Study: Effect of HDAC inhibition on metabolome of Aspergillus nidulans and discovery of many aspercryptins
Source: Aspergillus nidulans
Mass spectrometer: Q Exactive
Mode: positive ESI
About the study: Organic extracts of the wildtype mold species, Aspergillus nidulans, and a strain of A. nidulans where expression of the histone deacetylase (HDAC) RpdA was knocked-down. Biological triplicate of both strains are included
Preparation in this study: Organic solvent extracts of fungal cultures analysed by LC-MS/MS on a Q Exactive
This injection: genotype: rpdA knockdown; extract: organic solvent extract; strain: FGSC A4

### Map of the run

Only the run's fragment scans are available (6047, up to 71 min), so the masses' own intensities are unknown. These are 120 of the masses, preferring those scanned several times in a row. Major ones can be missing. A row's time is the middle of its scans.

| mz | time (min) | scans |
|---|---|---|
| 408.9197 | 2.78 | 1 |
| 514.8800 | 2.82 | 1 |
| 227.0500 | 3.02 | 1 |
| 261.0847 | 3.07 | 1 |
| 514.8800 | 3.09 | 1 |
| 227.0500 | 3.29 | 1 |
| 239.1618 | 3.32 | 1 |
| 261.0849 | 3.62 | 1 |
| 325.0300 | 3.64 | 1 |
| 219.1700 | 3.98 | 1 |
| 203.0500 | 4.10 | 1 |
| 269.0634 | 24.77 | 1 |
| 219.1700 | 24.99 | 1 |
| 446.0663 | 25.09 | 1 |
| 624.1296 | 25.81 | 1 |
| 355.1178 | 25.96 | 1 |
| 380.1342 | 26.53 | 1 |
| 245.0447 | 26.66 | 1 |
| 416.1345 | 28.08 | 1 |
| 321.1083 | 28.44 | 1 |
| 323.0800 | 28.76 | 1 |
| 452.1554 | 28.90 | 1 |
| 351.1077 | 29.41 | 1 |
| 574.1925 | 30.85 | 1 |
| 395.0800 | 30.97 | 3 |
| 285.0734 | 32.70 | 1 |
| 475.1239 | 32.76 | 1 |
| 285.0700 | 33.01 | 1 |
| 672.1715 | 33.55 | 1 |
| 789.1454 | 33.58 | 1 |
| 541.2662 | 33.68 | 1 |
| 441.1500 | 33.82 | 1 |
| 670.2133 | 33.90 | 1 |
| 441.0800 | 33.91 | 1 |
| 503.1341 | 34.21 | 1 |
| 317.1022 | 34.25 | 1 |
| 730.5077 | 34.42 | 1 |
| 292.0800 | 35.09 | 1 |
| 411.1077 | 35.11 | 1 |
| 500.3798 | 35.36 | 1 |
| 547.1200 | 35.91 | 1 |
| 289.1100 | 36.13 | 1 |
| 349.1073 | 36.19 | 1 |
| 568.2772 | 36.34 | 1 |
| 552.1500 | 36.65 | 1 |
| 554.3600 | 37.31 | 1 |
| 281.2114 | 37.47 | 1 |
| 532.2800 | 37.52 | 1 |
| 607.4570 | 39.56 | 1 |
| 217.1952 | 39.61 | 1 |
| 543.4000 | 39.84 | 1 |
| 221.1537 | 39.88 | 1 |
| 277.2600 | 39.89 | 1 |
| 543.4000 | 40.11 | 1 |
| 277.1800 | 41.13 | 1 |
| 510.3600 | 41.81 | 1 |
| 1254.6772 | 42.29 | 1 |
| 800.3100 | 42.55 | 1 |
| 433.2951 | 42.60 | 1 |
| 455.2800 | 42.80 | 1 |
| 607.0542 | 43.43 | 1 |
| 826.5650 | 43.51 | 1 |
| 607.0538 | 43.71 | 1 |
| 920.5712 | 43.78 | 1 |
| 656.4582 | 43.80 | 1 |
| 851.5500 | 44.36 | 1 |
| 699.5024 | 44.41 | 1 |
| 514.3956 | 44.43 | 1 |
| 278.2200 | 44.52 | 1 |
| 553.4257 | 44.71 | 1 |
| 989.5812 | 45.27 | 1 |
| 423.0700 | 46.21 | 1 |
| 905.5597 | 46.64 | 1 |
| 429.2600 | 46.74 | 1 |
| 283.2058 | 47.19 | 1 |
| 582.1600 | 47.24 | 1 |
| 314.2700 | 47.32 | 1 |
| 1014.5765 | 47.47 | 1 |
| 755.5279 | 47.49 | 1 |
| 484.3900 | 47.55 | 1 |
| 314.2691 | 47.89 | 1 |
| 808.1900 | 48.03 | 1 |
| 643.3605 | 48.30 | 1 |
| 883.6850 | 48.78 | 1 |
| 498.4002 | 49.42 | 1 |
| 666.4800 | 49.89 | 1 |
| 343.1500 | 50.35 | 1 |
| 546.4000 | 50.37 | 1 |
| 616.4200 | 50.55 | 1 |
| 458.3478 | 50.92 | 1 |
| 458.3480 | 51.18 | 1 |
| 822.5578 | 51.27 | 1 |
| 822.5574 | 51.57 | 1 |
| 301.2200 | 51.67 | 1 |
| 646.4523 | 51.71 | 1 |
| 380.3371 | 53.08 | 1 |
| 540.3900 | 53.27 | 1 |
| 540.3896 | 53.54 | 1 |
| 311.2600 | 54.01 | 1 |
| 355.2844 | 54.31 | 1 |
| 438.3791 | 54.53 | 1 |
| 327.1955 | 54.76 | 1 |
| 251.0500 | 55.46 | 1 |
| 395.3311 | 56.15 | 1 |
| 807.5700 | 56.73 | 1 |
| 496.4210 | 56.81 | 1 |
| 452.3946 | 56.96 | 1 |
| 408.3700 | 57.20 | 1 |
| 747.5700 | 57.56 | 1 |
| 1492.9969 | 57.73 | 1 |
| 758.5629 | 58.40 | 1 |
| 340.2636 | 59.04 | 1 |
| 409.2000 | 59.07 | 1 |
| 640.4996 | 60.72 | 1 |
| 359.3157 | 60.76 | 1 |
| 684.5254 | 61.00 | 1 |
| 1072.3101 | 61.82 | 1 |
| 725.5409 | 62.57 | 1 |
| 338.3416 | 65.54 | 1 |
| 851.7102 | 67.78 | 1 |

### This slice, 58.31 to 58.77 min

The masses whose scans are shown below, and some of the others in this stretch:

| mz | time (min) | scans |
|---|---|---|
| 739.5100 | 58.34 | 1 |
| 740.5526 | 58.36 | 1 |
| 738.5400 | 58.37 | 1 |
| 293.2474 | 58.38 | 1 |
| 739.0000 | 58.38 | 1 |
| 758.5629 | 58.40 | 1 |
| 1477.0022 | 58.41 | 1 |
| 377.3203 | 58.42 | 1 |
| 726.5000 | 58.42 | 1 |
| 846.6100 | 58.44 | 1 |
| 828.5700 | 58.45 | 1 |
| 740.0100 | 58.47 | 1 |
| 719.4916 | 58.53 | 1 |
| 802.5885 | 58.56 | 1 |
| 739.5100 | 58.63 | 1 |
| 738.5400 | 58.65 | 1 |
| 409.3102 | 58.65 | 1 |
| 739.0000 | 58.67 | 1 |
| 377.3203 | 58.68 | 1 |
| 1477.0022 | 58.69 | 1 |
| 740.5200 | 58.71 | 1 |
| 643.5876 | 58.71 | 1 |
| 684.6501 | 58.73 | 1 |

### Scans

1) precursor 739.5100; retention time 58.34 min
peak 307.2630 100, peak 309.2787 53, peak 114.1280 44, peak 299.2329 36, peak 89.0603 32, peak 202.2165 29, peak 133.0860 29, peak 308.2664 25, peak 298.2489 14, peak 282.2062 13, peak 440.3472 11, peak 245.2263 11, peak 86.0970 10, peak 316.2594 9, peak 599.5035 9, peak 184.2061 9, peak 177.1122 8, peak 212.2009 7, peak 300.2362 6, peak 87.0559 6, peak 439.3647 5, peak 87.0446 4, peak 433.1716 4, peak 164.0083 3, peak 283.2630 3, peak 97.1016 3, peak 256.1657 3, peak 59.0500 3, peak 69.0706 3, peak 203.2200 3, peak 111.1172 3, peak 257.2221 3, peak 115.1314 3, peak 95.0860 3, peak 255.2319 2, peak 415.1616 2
By mass alone: 133.0860 C6H13O3+, 114.1280 C7H16N+, 89.0603 C4H9O2+, 87.0559 C3H7N2O+, 86.0970 C5H12N+. No confident formula. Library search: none.

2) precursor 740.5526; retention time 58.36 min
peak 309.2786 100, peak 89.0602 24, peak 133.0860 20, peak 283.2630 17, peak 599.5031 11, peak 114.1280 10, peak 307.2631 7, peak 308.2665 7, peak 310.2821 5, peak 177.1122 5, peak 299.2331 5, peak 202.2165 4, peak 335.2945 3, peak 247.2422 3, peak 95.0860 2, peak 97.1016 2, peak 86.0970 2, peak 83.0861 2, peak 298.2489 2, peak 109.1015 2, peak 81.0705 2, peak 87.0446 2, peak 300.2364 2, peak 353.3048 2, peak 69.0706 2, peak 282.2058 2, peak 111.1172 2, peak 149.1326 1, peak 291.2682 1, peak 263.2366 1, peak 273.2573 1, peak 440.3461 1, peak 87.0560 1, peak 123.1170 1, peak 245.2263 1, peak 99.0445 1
Likely formula C38H74O12 ([M+NH4]+, ion C38H78NO12+).

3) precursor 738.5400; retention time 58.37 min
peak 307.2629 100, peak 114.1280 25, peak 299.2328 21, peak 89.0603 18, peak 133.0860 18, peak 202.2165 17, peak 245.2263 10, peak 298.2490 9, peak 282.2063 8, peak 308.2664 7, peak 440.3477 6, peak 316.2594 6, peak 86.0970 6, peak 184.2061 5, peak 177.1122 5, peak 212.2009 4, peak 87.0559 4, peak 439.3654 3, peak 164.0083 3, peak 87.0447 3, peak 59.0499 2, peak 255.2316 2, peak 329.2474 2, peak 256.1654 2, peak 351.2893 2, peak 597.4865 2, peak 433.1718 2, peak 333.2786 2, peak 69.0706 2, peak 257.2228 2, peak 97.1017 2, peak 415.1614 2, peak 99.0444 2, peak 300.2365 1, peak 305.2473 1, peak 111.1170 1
Tentative composition C38H76NO12+. This scan alone may not settle the call.

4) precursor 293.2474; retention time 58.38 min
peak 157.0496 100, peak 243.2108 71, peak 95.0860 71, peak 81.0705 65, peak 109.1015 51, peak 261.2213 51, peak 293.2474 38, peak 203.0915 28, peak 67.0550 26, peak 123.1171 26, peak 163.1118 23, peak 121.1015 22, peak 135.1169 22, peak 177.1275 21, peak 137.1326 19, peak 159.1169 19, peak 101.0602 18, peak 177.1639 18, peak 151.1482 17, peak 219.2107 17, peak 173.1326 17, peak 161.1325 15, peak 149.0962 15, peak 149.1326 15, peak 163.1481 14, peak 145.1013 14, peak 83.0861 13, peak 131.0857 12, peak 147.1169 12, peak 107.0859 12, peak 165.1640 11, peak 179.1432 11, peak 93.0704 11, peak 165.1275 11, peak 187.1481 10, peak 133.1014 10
The ion is C19H33O2+. Confidence 1.00.
Peak formulas, by exact mass: 67.0550: C5H7+; 81.0705: C6H9+; 83.0861: C6H11+; 93.0704: C7H9+; 95.0860: C7H11+; 101.0602: C5H9O2+; 107.0859: C8H11+; 109.1015: C8H13+; 121.1015: C9H13+; 123.1171: C9H15+; 131.0857: C10H11+; 133.1014: C10H13+; 135.1169: C10H15+; 137.1326: C10H17+; 145.1013: C11H13+; 147.1169: C11H15+; 149.0962: C10H13O+; 149.1326: C11H17+; 151.1482: C11H19+; 159.1169: C12H15+; 161.1325: C12H17+; 163.1118: C11H15O+; 163.1481: C12H19+; 165.1275: C11H17O+; 165.1640: C12H21+; 177.1275: C12H17O+; 177.1639: C13H21+; 179.1432: C12H19O+; 219.2107: C16H27+ (loss of C3H6O2); 243.2108: C18H27+; 261.2213: C18H29O+ (loss of CH4O); 293.2474: C19H33O2+ precursor

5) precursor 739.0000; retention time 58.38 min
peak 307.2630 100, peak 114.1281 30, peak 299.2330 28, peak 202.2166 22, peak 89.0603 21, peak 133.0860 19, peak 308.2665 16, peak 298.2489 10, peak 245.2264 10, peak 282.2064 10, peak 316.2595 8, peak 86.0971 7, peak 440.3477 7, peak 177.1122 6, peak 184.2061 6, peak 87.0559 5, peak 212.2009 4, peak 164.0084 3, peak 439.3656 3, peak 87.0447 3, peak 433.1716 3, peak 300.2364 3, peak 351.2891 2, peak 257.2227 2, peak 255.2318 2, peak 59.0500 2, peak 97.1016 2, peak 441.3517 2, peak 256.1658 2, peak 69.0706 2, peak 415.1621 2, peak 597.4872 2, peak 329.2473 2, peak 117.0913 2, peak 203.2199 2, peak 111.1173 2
By mass alone: 133.0860 C6H13O3+, 114.1281 C7H16N+, 89.0603 C4H9O2+, 86.0971 C5H12N+. No confident formula. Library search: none.

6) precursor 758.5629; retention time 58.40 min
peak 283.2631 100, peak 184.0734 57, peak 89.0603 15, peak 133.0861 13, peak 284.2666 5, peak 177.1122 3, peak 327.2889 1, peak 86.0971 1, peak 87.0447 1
By mass alone: 133.0861 C6H13O3+, 89.0603 C4H9O2+. No confident formula. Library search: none.

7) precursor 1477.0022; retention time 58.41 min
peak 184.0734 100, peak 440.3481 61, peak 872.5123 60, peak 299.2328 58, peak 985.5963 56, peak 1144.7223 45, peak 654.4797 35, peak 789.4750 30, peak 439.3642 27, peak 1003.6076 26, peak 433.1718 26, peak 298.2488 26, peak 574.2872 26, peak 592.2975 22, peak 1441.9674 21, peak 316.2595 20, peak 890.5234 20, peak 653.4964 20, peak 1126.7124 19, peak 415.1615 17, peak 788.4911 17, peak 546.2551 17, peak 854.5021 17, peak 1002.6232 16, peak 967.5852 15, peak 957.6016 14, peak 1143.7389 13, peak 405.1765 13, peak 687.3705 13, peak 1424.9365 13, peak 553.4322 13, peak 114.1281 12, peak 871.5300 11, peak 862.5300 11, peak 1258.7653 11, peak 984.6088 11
Neutral losses: H2O + NH3 to 1441.9674. By mass alone: 114.1281 C7H16N+. No confident formula. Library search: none.

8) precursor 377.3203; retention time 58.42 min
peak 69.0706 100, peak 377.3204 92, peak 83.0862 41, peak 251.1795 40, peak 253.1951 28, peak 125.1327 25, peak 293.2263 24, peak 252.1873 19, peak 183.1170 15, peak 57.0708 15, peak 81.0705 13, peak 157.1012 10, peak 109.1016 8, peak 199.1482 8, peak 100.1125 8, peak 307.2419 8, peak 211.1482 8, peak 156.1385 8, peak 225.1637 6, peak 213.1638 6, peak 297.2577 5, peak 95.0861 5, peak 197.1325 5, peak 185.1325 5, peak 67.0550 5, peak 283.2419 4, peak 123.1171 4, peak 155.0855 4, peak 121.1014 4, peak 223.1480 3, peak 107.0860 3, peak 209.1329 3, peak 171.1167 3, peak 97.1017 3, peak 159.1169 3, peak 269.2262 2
The ion is C28H41+. Confidence 1.00. Class: Steroids and steroid derivatives.
Peak formulas, by exact mass: 57.0708: C4H9+; 67.0550: C5H7+; 69.0706: C5H9+; 81.0705: C6H9+; 83.0862: C6H11+; 95.0861: C7H11+; 109.1016: C8H13+; 125.1327: C9H17+; 157.1012: C12H13+; 183.1170: C14H15+; 185.1325: C14H17+; 197.1325: C15H17+; 199.1482: C15H19+; 211.1482: C16H19+; 213.1638: C16H21+; 225.1637: C17H21+; 251.1795: C19H23+; 252.1873: C19H24+•; 253.1951: C19H25+; 283.2419: C21H31+ (loss of C7H10); 293.2263: C22H29+ (loss of C6H12); 297.2577: C22H33+ (loss of C6H8); 377.3204: C28H41+ precursor

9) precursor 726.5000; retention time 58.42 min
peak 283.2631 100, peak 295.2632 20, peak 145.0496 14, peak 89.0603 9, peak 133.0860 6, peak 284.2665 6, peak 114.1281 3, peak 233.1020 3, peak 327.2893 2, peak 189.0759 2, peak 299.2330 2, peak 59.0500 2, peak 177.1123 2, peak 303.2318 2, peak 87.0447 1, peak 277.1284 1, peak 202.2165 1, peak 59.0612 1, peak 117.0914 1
Candidate ion formulas, none certain: C36H72NO13+ 0.75. If right, neutral C36H68O13, [M+NH4]+. If C36H72NO13+: fragment formulas: 295.2632 C19H35O2+, 283.2631 C18H35O2+, 145.0496 C6H9O4+, 133.0860 C6H13O3+, 89.0603 C4H9O2+. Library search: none.

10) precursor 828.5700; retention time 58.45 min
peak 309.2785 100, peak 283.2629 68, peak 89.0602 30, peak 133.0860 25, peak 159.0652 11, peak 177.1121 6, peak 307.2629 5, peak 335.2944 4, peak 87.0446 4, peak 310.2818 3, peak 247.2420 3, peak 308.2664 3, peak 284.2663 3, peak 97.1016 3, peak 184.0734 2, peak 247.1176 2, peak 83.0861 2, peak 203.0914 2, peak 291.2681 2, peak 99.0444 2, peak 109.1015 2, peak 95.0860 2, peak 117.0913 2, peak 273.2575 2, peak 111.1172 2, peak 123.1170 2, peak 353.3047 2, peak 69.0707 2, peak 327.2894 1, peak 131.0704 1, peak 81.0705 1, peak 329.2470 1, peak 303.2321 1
Tentative composition C41H82NO15+. The call may need more than this one scan.

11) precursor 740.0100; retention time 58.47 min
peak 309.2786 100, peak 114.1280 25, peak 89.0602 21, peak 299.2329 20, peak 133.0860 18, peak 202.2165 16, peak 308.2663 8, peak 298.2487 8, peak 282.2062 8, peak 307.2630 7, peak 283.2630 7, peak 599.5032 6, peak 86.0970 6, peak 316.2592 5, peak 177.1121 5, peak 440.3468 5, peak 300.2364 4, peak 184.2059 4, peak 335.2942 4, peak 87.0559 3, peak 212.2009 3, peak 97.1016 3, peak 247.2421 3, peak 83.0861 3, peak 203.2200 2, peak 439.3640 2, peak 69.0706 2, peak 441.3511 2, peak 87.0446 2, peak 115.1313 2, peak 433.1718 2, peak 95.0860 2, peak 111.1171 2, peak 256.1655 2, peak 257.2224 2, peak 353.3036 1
By mass alone: 133.0860 C6H13O3+, 114.1280 C7H16N+, 89.0602 C4H9O2+, 86.0970 C5H12N+. No confident formula. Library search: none.

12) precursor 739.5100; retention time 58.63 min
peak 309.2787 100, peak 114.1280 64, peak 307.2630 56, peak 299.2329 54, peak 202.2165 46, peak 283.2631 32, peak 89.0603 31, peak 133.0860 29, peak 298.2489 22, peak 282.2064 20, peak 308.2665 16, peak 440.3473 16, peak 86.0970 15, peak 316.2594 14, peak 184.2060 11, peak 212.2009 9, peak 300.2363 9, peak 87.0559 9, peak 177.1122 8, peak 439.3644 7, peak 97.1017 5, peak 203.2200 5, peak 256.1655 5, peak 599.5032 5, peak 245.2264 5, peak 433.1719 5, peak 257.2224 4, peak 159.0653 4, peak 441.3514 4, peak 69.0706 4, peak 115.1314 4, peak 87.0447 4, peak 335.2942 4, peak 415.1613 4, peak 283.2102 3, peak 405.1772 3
By mass alone: 133.0860 C6H13O3+, 114.1280 C7H16N+, 97.1017 C7H13+, 89.0603 C4H9O2+, 87.0559 C3H7N2O+, 86.0970 C5H12N+. No confident formula. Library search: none.

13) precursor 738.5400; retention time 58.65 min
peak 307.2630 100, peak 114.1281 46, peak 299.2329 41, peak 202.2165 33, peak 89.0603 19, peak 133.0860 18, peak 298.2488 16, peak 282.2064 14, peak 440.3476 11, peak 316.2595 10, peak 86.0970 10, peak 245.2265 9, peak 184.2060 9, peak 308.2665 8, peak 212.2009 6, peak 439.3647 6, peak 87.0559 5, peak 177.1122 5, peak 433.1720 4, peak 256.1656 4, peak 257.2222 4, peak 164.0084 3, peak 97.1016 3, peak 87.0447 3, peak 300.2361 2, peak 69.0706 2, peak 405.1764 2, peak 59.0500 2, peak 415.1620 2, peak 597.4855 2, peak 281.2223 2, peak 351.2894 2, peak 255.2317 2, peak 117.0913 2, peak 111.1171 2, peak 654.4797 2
By mass alone: 133.0860 C6H13O3+, 114.1281 C7H16N+, 89.0603 C4H9O2+, 87.0559 C3H7N2O+, 86.0970 C5H12N+. No confident formula. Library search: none.

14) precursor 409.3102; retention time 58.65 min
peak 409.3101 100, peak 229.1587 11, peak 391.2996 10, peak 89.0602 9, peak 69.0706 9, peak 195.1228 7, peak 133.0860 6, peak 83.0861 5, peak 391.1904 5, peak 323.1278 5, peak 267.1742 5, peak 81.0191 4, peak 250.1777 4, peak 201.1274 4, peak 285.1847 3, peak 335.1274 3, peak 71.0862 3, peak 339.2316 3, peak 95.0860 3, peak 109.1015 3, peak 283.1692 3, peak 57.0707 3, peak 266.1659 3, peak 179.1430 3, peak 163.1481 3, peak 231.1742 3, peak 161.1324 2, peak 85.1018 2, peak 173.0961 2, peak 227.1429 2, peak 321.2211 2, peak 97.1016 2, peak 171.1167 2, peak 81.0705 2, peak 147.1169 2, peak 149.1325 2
The ion is C28H41O2+. Confidence 0.93.
Ranked candidates for C28H42O3 [M+H-H2O]+: 0.14 5,8-Epidioxyergosta-6,9(11),22-trien-3-ol, CC(C)C(C)C=CC(C)C1CCC2C34C=CC5(CC(O)CCC5(C)C3=CCC12C)OO4; 0.04 C=C(C)C(C)C=CC(C)C1CCC2C1(C)CCC1C23C=CC2(CC(O)CCC12C)OO3; 0.82 something else
Peak formulas, by exact mass: 57.0707: C4H9+; 69.0706: C5H9+; 71.0862: C5H11+; 81.0705: C6H9+; 83.0861: C6H11+; 85.1018: C6H13+; 95.0860: C7H11+; 97.1016: C7H13+; 109.1015: C8H13+; 147.1169: C11H15+; 149.1325: C11H17+; 161.1324: C12H17+; 163.1481: C12H19+; 171.1167: C13H15+; 173.0961: C12H13O+; 179.1430: C12H19O+; 201.1274: C14H17O+; 227.1429: C16H19O+; 229.1587: C16H21O+; 231.1742: C16H23O+; 391.2996: C28H39O+ (loss of H2O); 409.3101: C28H41O2+ precursor

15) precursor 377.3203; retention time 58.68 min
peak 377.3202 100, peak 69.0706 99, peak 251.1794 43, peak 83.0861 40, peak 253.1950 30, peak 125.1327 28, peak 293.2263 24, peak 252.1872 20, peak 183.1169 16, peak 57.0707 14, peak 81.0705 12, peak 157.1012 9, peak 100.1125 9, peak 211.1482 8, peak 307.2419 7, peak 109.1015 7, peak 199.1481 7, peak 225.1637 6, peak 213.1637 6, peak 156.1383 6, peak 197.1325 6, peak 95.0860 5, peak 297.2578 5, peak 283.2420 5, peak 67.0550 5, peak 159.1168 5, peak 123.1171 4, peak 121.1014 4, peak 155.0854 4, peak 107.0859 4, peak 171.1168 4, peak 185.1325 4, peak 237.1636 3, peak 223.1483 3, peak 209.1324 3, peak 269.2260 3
The ion is C28H41+. Confidence 1.00.
Peak formulas, by exact mass: 57.0707: C4H9+; 67.0550: C5H7+; 69.0706: C5H9+; 81.0705: C6H9+; 83.0861: C6H11+; 95.0860: C7H11+; 107.0859: C8H11+; 109.1015: C8H13+; 121.1014: C9H13+; 123.1171: C9H15+; 125.1327: C9H17+; 155.0854: C12H11+; 157.1012: C12H13+; 159.1168: C12H15+; 171.1168: C13H15+; 183.1169: C14H15+; 197.1325: C15H17+; 199.1481: C15H19+; 211.1482: C16H19+; 213.1637: C16H21+; 225.1637: C17H21+; 251.1794: C19H23+; 252.1872: C19H24+•; 253.1950: C19H25+; 283.2420: C21H31+ (loss of C7H10); 293.2263: C22H29+ (loss of C6H12); 297.2578: C22H33+ (loss of C6H8); 377.3202: C28H41+ precursor

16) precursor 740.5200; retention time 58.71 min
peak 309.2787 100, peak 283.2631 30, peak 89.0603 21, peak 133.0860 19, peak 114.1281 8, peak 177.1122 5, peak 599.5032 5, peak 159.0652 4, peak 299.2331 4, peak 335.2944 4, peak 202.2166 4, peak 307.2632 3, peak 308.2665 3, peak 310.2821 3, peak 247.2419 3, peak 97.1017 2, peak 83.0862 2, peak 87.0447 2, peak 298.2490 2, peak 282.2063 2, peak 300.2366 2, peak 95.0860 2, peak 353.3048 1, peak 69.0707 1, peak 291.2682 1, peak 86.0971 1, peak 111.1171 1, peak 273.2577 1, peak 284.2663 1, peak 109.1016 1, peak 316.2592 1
By mass alone: 133.0860 C6H13O3+, 114.1281 C7H16N+, 89.0603 C4H9O2+. No confident formula. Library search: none.

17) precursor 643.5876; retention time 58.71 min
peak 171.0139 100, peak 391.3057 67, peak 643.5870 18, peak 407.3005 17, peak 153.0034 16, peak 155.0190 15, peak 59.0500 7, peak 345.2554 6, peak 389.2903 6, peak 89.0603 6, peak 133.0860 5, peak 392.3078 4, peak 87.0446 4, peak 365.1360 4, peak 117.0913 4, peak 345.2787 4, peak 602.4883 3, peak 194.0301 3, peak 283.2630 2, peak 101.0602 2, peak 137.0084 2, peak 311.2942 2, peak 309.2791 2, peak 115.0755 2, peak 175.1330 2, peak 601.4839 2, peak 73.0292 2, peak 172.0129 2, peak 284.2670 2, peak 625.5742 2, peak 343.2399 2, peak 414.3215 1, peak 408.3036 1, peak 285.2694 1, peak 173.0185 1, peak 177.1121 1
By mass alone: 133.0860 C6H13O3+, 89.0603 C4H9O2+. No confident formula. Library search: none.

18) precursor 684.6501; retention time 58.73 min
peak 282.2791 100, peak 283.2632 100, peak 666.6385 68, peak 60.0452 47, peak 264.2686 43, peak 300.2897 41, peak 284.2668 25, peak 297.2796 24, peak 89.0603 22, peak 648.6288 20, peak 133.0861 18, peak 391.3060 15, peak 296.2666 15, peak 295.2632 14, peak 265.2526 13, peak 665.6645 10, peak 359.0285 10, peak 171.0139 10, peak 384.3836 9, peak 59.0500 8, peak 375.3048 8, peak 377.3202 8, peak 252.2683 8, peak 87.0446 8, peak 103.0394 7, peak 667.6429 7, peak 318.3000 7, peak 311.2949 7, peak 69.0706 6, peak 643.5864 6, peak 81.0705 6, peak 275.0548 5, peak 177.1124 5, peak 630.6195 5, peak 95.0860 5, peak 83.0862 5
Likely formula C42H85NO5 ([M+H]+, ion C42H86NO5+). Confidence 0.95. Class: Sphingolipids.
Peak formulas, by exact mass: 59.0500: C3H7O+; 60.0452: C2H6NO+; 69.0706: C5H9+; 81.0705: C6H9+; 83.0862: C6H11+; 87.0446: C4H7O2+; 95.0860: C7H11+; 103.0394: C4H7O3+; 264.2686: C18H34N+; 265.2526: C18H33O+; 282.2791: C18H36NO+; 283.2632: C18H35O2+; 295.2632: C19H35O2+; 297.2796: C19H37O2+; 300.2897: C18H38NO2+; 311.2949: C20H39O2+; 384.3836: C24H50NO2+; 630.6195: C42H80NO2+ (loss of 3 H2O); 648.6288: C42H82NO3+ (loss of 2 H2O)

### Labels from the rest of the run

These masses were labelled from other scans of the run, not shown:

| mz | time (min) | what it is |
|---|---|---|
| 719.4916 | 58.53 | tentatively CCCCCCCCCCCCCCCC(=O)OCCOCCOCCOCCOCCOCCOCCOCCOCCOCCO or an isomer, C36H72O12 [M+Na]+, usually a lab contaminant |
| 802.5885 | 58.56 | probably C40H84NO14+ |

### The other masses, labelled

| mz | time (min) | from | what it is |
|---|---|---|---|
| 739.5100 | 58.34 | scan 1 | unlabelled |
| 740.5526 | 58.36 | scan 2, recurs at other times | probably C38H74O12 [M+NH4]+ (perhaps background, or a peak's tail) |
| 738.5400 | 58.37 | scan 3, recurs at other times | tentatively C38H76NO12+ (perhaps background, or a peak's tail) |
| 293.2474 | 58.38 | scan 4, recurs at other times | C19H33O2+ (perhaps background, or a peak's tail) |
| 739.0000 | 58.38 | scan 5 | unlabelled |
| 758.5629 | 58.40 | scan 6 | unlabelled |
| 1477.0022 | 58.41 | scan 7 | unlabelled |
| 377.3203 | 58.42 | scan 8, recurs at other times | C28H41+ (perhaps background, or a peak's tail) |
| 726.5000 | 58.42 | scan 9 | unlabelled |
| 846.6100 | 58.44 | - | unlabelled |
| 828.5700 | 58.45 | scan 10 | tentatively C41H82NO15+ |
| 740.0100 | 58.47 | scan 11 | unlabelled |
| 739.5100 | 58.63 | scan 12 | unlabelled |
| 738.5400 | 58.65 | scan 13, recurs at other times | unlabelled (perhaps background, or a peak's tail) |
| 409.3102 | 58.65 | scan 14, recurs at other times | C28H41O2+ (perhaps background, or a peak's tail) |
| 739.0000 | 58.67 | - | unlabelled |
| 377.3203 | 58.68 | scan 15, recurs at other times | C28H41+ (perhaps background, or a peak's tail) |
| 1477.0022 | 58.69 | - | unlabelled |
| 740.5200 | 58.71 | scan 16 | unlabelled |
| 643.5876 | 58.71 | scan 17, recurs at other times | unlabelled (perhaps background, or a peak's tail) |
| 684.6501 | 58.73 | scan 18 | probably C42H85NO5 [M+H]+ |